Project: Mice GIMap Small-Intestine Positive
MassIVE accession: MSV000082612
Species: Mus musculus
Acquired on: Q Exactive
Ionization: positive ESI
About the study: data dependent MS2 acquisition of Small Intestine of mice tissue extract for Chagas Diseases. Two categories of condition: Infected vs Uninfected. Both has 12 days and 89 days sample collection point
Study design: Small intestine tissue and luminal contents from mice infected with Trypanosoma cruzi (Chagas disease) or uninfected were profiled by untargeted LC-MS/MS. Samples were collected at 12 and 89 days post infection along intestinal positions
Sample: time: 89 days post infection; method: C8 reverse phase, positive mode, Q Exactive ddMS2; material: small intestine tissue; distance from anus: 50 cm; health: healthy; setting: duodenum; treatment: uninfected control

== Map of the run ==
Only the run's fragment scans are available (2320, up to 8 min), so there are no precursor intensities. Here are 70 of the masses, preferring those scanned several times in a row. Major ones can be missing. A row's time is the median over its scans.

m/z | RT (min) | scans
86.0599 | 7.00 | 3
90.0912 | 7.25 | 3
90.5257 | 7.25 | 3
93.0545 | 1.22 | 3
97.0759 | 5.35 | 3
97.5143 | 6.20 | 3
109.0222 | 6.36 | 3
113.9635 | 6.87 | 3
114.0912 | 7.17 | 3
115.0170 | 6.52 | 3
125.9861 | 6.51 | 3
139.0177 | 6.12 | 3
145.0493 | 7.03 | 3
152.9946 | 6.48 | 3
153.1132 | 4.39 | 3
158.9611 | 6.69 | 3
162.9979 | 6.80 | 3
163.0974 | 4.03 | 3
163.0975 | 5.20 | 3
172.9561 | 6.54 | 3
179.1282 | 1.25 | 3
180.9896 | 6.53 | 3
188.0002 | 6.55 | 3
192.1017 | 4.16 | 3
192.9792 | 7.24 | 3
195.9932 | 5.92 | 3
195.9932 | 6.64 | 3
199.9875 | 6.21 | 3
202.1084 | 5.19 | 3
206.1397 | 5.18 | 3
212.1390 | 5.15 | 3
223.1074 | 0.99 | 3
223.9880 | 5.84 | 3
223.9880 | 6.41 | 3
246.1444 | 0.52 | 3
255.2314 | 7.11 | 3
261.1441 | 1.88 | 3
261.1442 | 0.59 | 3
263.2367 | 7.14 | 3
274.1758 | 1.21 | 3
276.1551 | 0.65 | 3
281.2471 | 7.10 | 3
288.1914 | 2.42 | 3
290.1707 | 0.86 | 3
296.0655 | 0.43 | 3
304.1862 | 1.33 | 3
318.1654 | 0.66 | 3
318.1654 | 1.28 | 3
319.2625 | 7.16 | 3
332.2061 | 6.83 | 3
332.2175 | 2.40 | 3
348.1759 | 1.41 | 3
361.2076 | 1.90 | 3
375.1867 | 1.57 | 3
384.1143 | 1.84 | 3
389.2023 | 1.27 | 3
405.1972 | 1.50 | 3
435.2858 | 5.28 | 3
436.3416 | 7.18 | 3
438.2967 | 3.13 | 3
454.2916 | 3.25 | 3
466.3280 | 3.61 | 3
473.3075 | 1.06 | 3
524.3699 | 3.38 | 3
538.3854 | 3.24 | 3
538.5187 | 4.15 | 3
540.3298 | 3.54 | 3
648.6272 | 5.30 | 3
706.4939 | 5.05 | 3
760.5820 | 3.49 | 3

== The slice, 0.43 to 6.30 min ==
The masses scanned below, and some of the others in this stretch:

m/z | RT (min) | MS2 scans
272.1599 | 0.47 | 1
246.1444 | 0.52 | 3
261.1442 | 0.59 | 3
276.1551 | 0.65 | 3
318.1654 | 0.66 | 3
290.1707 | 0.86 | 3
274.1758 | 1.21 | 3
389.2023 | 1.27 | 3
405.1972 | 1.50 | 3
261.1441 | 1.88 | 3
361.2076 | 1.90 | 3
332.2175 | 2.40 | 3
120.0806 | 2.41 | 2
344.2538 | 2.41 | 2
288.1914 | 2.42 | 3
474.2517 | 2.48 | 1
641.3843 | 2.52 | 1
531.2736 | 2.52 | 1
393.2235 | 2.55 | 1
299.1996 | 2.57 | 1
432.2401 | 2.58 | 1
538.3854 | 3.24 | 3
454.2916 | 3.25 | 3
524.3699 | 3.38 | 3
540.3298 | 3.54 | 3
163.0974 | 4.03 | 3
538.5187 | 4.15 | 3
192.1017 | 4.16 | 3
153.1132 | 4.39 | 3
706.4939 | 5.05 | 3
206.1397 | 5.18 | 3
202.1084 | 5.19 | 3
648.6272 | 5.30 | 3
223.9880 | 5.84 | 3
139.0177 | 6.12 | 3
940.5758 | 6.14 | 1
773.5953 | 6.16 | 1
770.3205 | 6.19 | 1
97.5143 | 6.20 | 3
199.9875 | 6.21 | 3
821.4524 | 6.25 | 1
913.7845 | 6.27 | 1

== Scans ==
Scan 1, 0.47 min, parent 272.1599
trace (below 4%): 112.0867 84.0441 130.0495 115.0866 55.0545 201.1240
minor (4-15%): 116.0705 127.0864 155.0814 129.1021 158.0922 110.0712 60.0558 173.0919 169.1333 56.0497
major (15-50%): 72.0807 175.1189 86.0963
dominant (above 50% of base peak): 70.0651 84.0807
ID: C12H22N3O4+; most likely C12H21N3O4 as [M+H]+. No structure assigned. Likely class: Polypeptides.
Fragment ions:
- 173.0919 = C7H13N2O3+
- 169.1333 = C9H17N2O+
- 158.0922 = C6H12N3O2+
- 155.0814 = C7H11N2O2+
- 129.1021 = C6H13N2O+
- 127.0864 = C6H11N2O+
- 116.0705 = C5H10NO2+
- 110.0712 = C5H8N3+
- 86.0963 = C5H12N+
- 84.0807 = C5H10N+
- 72.0807 = C4H10N+
- 70.0651 = C4H8N+
- 56.0497 = C3H6N+

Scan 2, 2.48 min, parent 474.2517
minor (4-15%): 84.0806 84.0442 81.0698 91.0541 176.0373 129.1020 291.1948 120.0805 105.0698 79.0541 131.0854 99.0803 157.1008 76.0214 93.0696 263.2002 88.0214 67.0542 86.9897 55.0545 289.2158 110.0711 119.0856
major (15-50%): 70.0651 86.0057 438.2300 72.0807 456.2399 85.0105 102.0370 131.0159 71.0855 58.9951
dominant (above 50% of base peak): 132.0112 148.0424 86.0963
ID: C23H40NO7S+; most likely C23H39NO7S as [M+H]+. No structure assigned.
Fragment ions:
- 456.2399 = C23H38NO6S+
- 438.2300 = C23H36NO5S+
- 291.1948 = C18H27O3+
- 289.2158 = C19H29O2+
- 263.2002 = C17H27O2+
- 176.0373 = C6H10NO3S+
- 157.1008 = C12H13+
- 148.0424 = C5H10NO2S+
- 132.0112 = C4H6NO2S+
- 131.0854 = C10H11+
- 131.0159 = C5H7O2S+
- 120.0805 = C8H10N+
- 119.0856 = C9H11+
- 105.0698 = C8H9+
- 102.0370 = C4H8NS+
- 99.0803 = C6H11O+
- 93.0696 = C7H9+
- 91.0541 = C7H7+
- 88.0214 = C3H6NS+
- 86.9897 = C3H3OS+
- 86.0963 = C5H12N+
- 86.0057 = C3H4NS+
- 85.0105 = C4H5S+
- 84.0806 = C5H10N+
- 84.0442 = C4H6NO+
- 81.0698 = C6H9+
- 79.0541 = C6H7+
- 76.0214 = C2H6NS+
- 72.0807 = C4H10N+
- 71.0855 = C5H11+
- 70.0651 = C4H8N+
- 67.0542 = C5H7+
- 58.9951 = C2H3S+
- 55.0545 = C4H7+

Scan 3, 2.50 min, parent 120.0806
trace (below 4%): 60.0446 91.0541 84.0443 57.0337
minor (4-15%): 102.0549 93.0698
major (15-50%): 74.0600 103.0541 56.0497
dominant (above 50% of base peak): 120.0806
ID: Composition C8H10N+; not identified further.
Fragment ions:
- 120.0806 = precursor
- 103.0541 = C8H7+
- 93.0698 = C7H9+
- 91.0541 = C7H7+
- 56.0497 = C3H6N+

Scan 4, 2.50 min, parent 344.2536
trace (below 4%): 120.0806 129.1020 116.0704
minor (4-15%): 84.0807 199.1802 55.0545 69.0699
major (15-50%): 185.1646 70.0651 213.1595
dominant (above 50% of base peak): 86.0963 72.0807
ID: C17H34N3O4+; most likely C17H33N3O4 as [M+H]+. No structure assigned.
Possible structures for C17H33N3O4 [M+H]+ (probability):
- Val-Ile-Ile, CCC(C)C(NC(=O)C(NC(=O)C(N)C(C)C)C(C)CC)C(=O)O: 0.06
- Val-Ile-Leu, CCC(C)C(NC(=O)C(N)C(C)C)C(=O)NC(CC(C)C)C(=O)O: 0.04
- Val-Leu-Ile, CCC(C)C(NC(=O)C(CC(C)C)NC(=O)C(N)C(C)C)C(=O)O: 0.03
- not listed: 0.87
Fragment ions:
- 213.1595 = C11H21N2O2+
- 199.1802 = C11H23N2O+
- 185.1646 = C10H21N2O+
- 86.0963 = C5H12N+
- 84.0807 = C5H10N+
- 72.0807 = C4H10N+
- 70.0651 = C4H8N+
- 69.0699 = C5H9+
- 55.0545 = C4H7+

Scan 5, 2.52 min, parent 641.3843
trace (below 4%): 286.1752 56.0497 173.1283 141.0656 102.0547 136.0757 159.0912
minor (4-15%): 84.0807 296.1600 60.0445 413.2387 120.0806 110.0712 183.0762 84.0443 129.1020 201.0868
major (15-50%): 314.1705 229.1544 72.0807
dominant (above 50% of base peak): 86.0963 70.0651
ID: C30H53N6O9+; most likely C30H52N6O9 as [M+H]+. No structure assigned.
Fragment ions:
- 413.2387 = C19H33N4O6+
- 314.1705 = C14H24N3O5+
- 296.1600 = C14H22N3O4+
- 229.1544 = C11H21N2O3+
- 201.0868 = C8H13N2O4+
- 183.0762 = C8H11N2O3+
- 129.1020 = C6H13N2O+
- 120.0806 = C8H10N+
- 110.0712 = C5H8N3+
- 86.0963 = C5H12N+
- 84.0807 = C5H10N+
- 84.0443 = C4H6NO+
- 72.0807 = C4H10N+
- 70.0651 = C4H8N+
- 60.0445 = C2H6NO+

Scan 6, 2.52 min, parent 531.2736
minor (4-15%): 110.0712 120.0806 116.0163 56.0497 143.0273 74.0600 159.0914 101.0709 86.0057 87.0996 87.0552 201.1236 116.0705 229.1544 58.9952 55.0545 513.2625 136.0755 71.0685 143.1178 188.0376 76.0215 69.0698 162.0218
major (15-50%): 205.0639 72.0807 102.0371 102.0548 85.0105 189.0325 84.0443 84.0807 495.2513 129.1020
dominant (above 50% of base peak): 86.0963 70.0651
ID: Precursor loses 2 H2O to 495.2513. Low-mass fragments fit 159.0914 C10H11N2+, 143.1178 C7H15N2O+, 136.0755 C8H10NO+, 129.1020 C6H13N2O+, 120.0806 C8H10N+, 116.0705 C5H10NO2+, 110.0712 C5H8N3+, 102.0548 C4H8NO2+, 101.0709 C4H9N2O+, 87.0552 C3H7N2O+, 86.0963 C5H12N+, 84.0807 C5H10N+, 84.0443 C4H6NO+, 74.0600 C3H8NO+, 72.0807 C4H10N+, 70.0651 C4H8N+, 69.0698 C5H9+, 56.0497 C3H6N+, 55.0545 C4H7+. Often a marker: 86.0963 (leucine or isoleucine immonium), 84.0807 (lysine or pipecolate immonium), 84.0443 (glutamate or glutamine fragment); isomers are possible. Tentative formulas, best first: C25H43N2O8S+, score 0.35.

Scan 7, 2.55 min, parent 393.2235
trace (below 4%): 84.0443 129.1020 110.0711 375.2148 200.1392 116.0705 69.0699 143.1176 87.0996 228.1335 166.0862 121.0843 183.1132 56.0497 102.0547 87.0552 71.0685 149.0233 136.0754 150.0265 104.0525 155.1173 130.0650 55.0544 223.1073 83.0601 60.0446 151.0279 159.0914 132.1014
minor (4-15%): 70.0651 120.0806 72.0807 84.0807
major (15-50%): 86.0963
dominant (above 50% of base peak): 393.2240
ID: Tentative formulas, best first: C18H29N6O4+, score 0.73. The first would be C18H28N6O4 as [M+H]+. Under C18H29N6O4+: peaks explained: 375.2148 C18H27N6O3+, 228.1335 C10H18N3O3+, 200.1392 C9H18N3O2+, 183.1132 C9H15N2O2+, 166.0862 C9H12NO2+, 149.0233 C8H5O3+, 143.1176 C7H15N2O+, 136.0754 C8H10NO+, 129.1020 C6H13N2O+, 120.0806 C8H10N+, 116.0705 C5H10NO2+, 110.0711 C5H8N3+, 102.0547 C4H8NO2+, 87.0552 C3H7N2O+, 86.0963 C5H12N+, 84.0807 C5H10N+, 84.0443 C4H6NO+, 72.0807 C4H10N+, 70.0651 C4H8N+, 69.0699 C5H9+, 56.0497 C3H6N+.

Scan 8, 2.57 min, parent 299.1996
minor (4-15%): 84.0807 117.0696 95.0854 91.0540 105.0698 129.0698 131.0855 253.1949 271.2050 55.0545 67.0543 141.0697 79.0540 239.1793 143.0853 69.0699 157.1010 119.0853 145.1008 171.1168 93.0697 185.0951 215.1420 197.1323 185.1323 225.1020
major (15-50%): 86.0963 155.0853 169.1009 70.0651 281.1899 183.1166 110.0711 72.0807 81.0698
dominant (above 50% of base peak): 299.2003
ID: Precursor loses H2O to 281.1899, CO to 271.2050, CH2O2 to 253.1949, C2H4O2 to 239.1793. Low-mass fragments fit 171.1168 C13H15+, 169.1009 C13H13+, 157.1010 C12H13+, 155.0853 C12H11+, 145.1008 C11H13+, 143.0853 C11H11+, 141.0697 C11H9+, 131.0855 C10H11+, 129.0698 C10H9+, 119.0853 C9H11+, 117.0696 C9H9+, 110.0711 C5H8N3+, 105.0698 C8H9+, 95.0854 C7H11+, 93.0697 C7H9+, 91.0540 C7H7+, 86.0963 C5H12N+, 84.0807 C5H10N+, 81.0698 C6H9+, 79.0540 C6H7+, 72.0807 C4H10N+, 70.0651 C4H8N+, 69.0699 C5H9+, 67.0543 C5H7+, 55.0545 C4H7+. Often a marker: 110.0711 (histidine immonium), 91.0540 (benzyl or tropylium), 86.0963 (leucine or isoleucine immonium); isomers are possible.

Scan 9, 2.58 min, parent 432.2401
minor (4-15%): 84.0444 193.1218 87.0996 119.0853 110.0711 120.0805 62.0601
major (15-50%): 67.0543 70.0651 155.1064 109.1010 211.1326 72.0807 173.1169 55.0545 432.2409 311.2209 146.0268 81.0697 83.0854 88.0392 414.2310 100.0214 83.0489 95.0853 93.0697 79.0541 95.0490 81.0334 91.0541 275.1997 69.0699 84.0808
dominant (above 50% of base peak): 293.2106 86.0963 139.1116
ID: Ion formula probably C21H38NO6S+. This ion alone may not settle the call.
Fragment ions:
- 432.2409 = precursor
- 414.2310 = C21H36NO5S+
- 311.2209 = C18H31O4+
- 293.2106 = C18H29O3+
- 275.1997 = C18H27O2+
- 211.1326 = C12H19O3+
- 193.1218 = C12H17O2+
- 173.1169 = C9H17O3+
- 155.1064 = C9H15O2+
- 146.0268 = C5H8NO2S+
- 139.1116 = C9H15O+
- 120.0805 = C8H10N+
- 119.0853 = C9H11+
- 109.1010 = C8H13+
- 100.0214 = C4H6NS+
- 95.0853 = C7H11+
- 95.0490 = C6H7O+
- 93.0697 = C7H9+
- 91.0541 = C7H7+
- 88.0392 = C3H6NO2+
- 86.0963 = C5H12N+
- 84.0808 = C5H10N+
- 84.0444 = C4H6NO+
- 83.0854 = C6H11+
- 83.0489 = C5H7O+
- 81.0697 = C6H9+
- 81.0334 = C5H5O+
- 79.0541 = C6H7+
- 72.0807 = C4H10N+
- 70.0651 = C4H8N+
- 69.0699 = C5H9+
- 67.0543 = C5H7+
- 62.0601 = C2H8NO+
- 55.0545 = C4H7+

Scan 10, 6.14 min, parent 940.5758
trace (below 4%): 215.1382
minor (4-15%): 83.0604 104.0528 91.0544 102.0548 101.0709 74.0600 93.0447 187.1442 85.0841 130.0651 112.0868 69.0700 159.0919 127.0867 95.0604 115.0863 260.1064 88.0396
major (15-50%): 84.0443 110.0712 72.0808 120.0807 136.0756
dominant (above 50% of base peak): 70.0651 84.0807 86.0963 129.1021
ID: Low-mass fragments fit 159.0919 C10H11N2+, 136.0756 C8H10NO+, 130.0651 C9H8N+, 129.1021 C6H13N2O+, 127.0867 C6H11N2O+, 120.0807 C8H10N+, 115.0863 C5H11N2O+, 112.0868 C5H10N3+, 110.0712 C5H8N3+, 102.0548 C4H8NO2+, 101.0709 C4H9N2O+, 95.0604 C5H7N2+, 93.0447 C5H5N2+, 91.0544 C7H7+, 86.0963 C5H12N+, 84.0807 C5H10N+, 84.0443 C4H6NO+, 83.0604 C4H7N2+, 74.0600 C3H8NO+, 72.0808 C4H10N+, 70.0651 C4H8N+, 69.0700 C5H9+. Often a marker: 136.0756 (tyrosine immonium), 120.0807 (phenylalanine immonium), 110.0712 (histidine immonium); isomers are possible.

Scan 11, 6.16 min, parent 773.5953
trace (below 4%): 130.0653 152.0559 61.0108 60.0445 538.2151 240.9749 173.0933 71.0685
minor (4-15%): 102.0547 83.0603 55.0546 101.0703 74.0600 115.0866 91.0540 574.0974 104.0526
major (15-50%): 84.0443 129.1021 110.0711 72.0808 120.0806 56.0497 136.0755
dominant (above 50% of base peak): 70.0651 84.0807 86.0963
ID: Low-mass fragments fit 136.0755 C8H10NO+, 129.1021 C6H13N2O+, 120.0806 C8H10N+, 110.0711 C5H8N3+, 102.0547 C4H8NO2+, 86.0963 C5H12N+, 84.0807 C5H10N+, 84.0443 C4H6NO+, 83.0603 C4H7N2+, 72.0808 C4H10N+, 70.0651 C4H8N+, 56.0497 C3H6N+, 55.0546 C4H7+. Often a marker: 136.0755 (tyrosine immonium), 120.0806 (phenylalanine immonium), 110.0711 (histidine immonium); isomers are possible.

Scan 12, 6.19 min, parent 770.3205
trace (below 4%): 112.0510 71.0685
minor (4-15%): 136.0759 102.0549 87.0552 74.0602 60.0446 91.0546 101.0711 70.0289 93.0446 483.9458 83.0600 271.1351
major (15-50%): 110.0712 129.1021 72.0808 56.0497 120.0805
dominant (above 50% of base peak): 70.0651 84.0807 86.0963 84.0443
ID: Low-mass fragments fit 136.0759 C8H10NO+, 129.1021 C6H13N2O+, 120.0805 C8H10N+, 110.0712 C5H8N3+, 102.0549 C4H8NO2+, 101.0711 C4H9N2O+, 91.0546 C7H7+, 87.0552 C3H7N2O+, 86.0963 C5H12N+, 84.0807 C5H10N+, 84.0443 C4H6NO+, 74.0602 C3H8NO+, 72.0808 C4H10N+, 70.0651 C4H8N+, 60.0446 C2H6NO+, 56.0497 C3H6N+. Often a marker: 120.0805 (phenylalanine immonium), 110.0712 (histidine immonium), 86.0963 (leucine or isoleucine immonium); isomers are possible.

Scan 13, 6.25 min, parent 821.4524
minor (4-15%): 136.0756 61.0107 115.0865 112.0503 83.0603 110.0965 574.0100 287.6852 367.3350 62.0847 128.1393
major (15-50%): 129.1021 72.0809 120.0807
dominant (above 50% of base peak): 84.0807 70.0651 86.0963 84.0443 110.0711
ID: Low-mass fragments fit 136.0756 C8H10NO+, 129.1021 C6H13N2O+, 120.0807 C8H10N+, 115.0865 C5H11N2O+, 112.0503 C4H6N3O+, 110.0965 C7H12N+, 110.0711 C5H8N3+, 86.0963 C5H12N+, 84.0807 C5H10N+, 84.0443 C4H6NO+, 83.0603 C4H7N2+, 72.0809 C4H10N+, 70.0651 C4H8N+. Often a marker: 120.0807 (phenylalanine immonium), 110.0711 (histidine immonium), 86.0963 (leucine or isoleucine immonium); isomers are possible.

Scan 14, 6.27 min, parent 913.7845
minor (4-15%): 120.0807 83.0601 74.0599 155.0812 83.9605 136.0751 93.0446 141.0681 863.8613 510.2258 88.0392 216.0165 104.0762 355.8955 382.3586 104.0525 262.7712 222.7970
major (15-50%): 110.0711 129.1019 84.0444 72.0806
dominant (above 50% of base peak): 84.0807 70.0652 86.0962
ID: Low-mass fragments fit 155.0812 C7H11N2O2+, 129.1019 C6H13N2O+, 120.0807 C8H10N+, 110.0711 C5H8N3+, 93.0446 C5H5N2+, 88.0392 C3H6NO2+, 86.0962 C5H12N+, 84.0807 C5H10N+, 84.0444 C4H6NO+, 83.0601 C4H7N2+, 74.0599 C3H8NO+, 72.0806 C4H10N+, 70.0652 C4H8N+. Often a marker: 110.0711 (histidine immonium), 86.0962 (leucine or isoleucine immonium), 84.0807 (lysine or pipecolate immonium); isomers are possible.

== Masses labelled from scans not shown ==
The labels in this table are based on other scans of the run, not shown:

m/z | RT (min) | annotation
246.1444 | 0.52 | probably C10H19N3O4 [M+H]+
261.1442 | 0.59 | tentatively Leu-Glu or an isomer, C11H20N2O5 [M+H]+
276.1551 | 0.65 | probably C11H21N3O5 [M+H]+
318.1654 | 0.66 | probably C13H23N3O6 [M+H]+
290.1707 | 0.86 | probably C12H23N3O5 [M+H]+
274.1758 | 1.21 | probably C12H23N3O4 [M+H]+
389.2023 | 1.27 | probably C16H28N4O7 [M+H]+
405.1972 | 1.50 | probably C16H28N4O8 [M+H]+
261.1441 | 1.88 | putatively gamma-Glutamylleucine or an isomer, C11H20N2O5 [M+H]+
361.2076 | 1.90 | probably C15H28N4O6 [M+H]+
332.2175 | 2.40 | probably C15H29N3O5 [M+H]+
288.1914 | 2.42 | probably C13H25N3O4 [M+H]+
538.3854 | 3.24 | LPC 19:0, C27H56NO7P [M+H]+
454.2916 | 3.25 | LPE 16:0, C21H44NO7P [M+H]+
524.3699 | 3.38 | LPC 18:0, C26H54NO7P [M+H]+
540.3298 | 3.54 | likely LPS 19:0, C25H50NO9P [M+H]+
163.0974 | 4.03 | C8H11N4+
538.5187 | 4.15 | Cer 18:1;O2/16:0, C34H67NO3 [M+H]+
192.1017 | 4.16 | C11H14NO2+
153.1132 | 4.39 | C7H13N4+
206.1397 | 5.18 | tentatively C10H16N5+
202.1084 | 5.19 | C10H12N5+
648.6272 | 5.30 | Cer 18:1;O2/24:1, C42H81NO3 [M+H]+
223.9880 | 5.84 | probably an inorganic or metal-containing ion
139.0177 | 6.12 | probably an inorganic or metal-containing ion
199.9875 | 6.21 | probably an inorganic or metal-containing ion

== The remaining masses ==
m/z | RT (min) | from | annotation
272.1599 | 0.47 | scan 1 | probably C12H21N3O4 [M+H]+
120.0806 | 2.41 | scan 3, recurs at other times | C8H10N+ (perhaps background, or a peak's tail)
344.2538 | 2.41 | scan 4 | probably C17H33N3O4 [M+H]+
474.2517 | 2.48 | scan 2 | probably C23H39NO7S [M+H]+
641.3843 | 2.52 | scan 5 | probably C30H52N6O9 [M+H]+
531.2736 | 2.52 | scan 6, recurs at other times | not assigned (perhaps background, or a peak's tail)
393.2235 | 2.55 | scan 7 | not assigned
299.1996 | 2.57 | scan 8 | not assigned
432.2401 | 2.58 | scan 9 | tentatively C21H38NO6S+
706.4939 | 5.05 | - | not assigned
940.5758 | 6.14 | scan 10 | not assigned
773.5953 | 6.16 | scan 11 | not assigned
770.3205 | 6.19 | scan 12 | not assigned
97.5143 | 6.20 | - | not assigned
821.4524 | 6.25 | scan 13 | not assigned
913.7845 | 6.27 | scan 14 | not assigned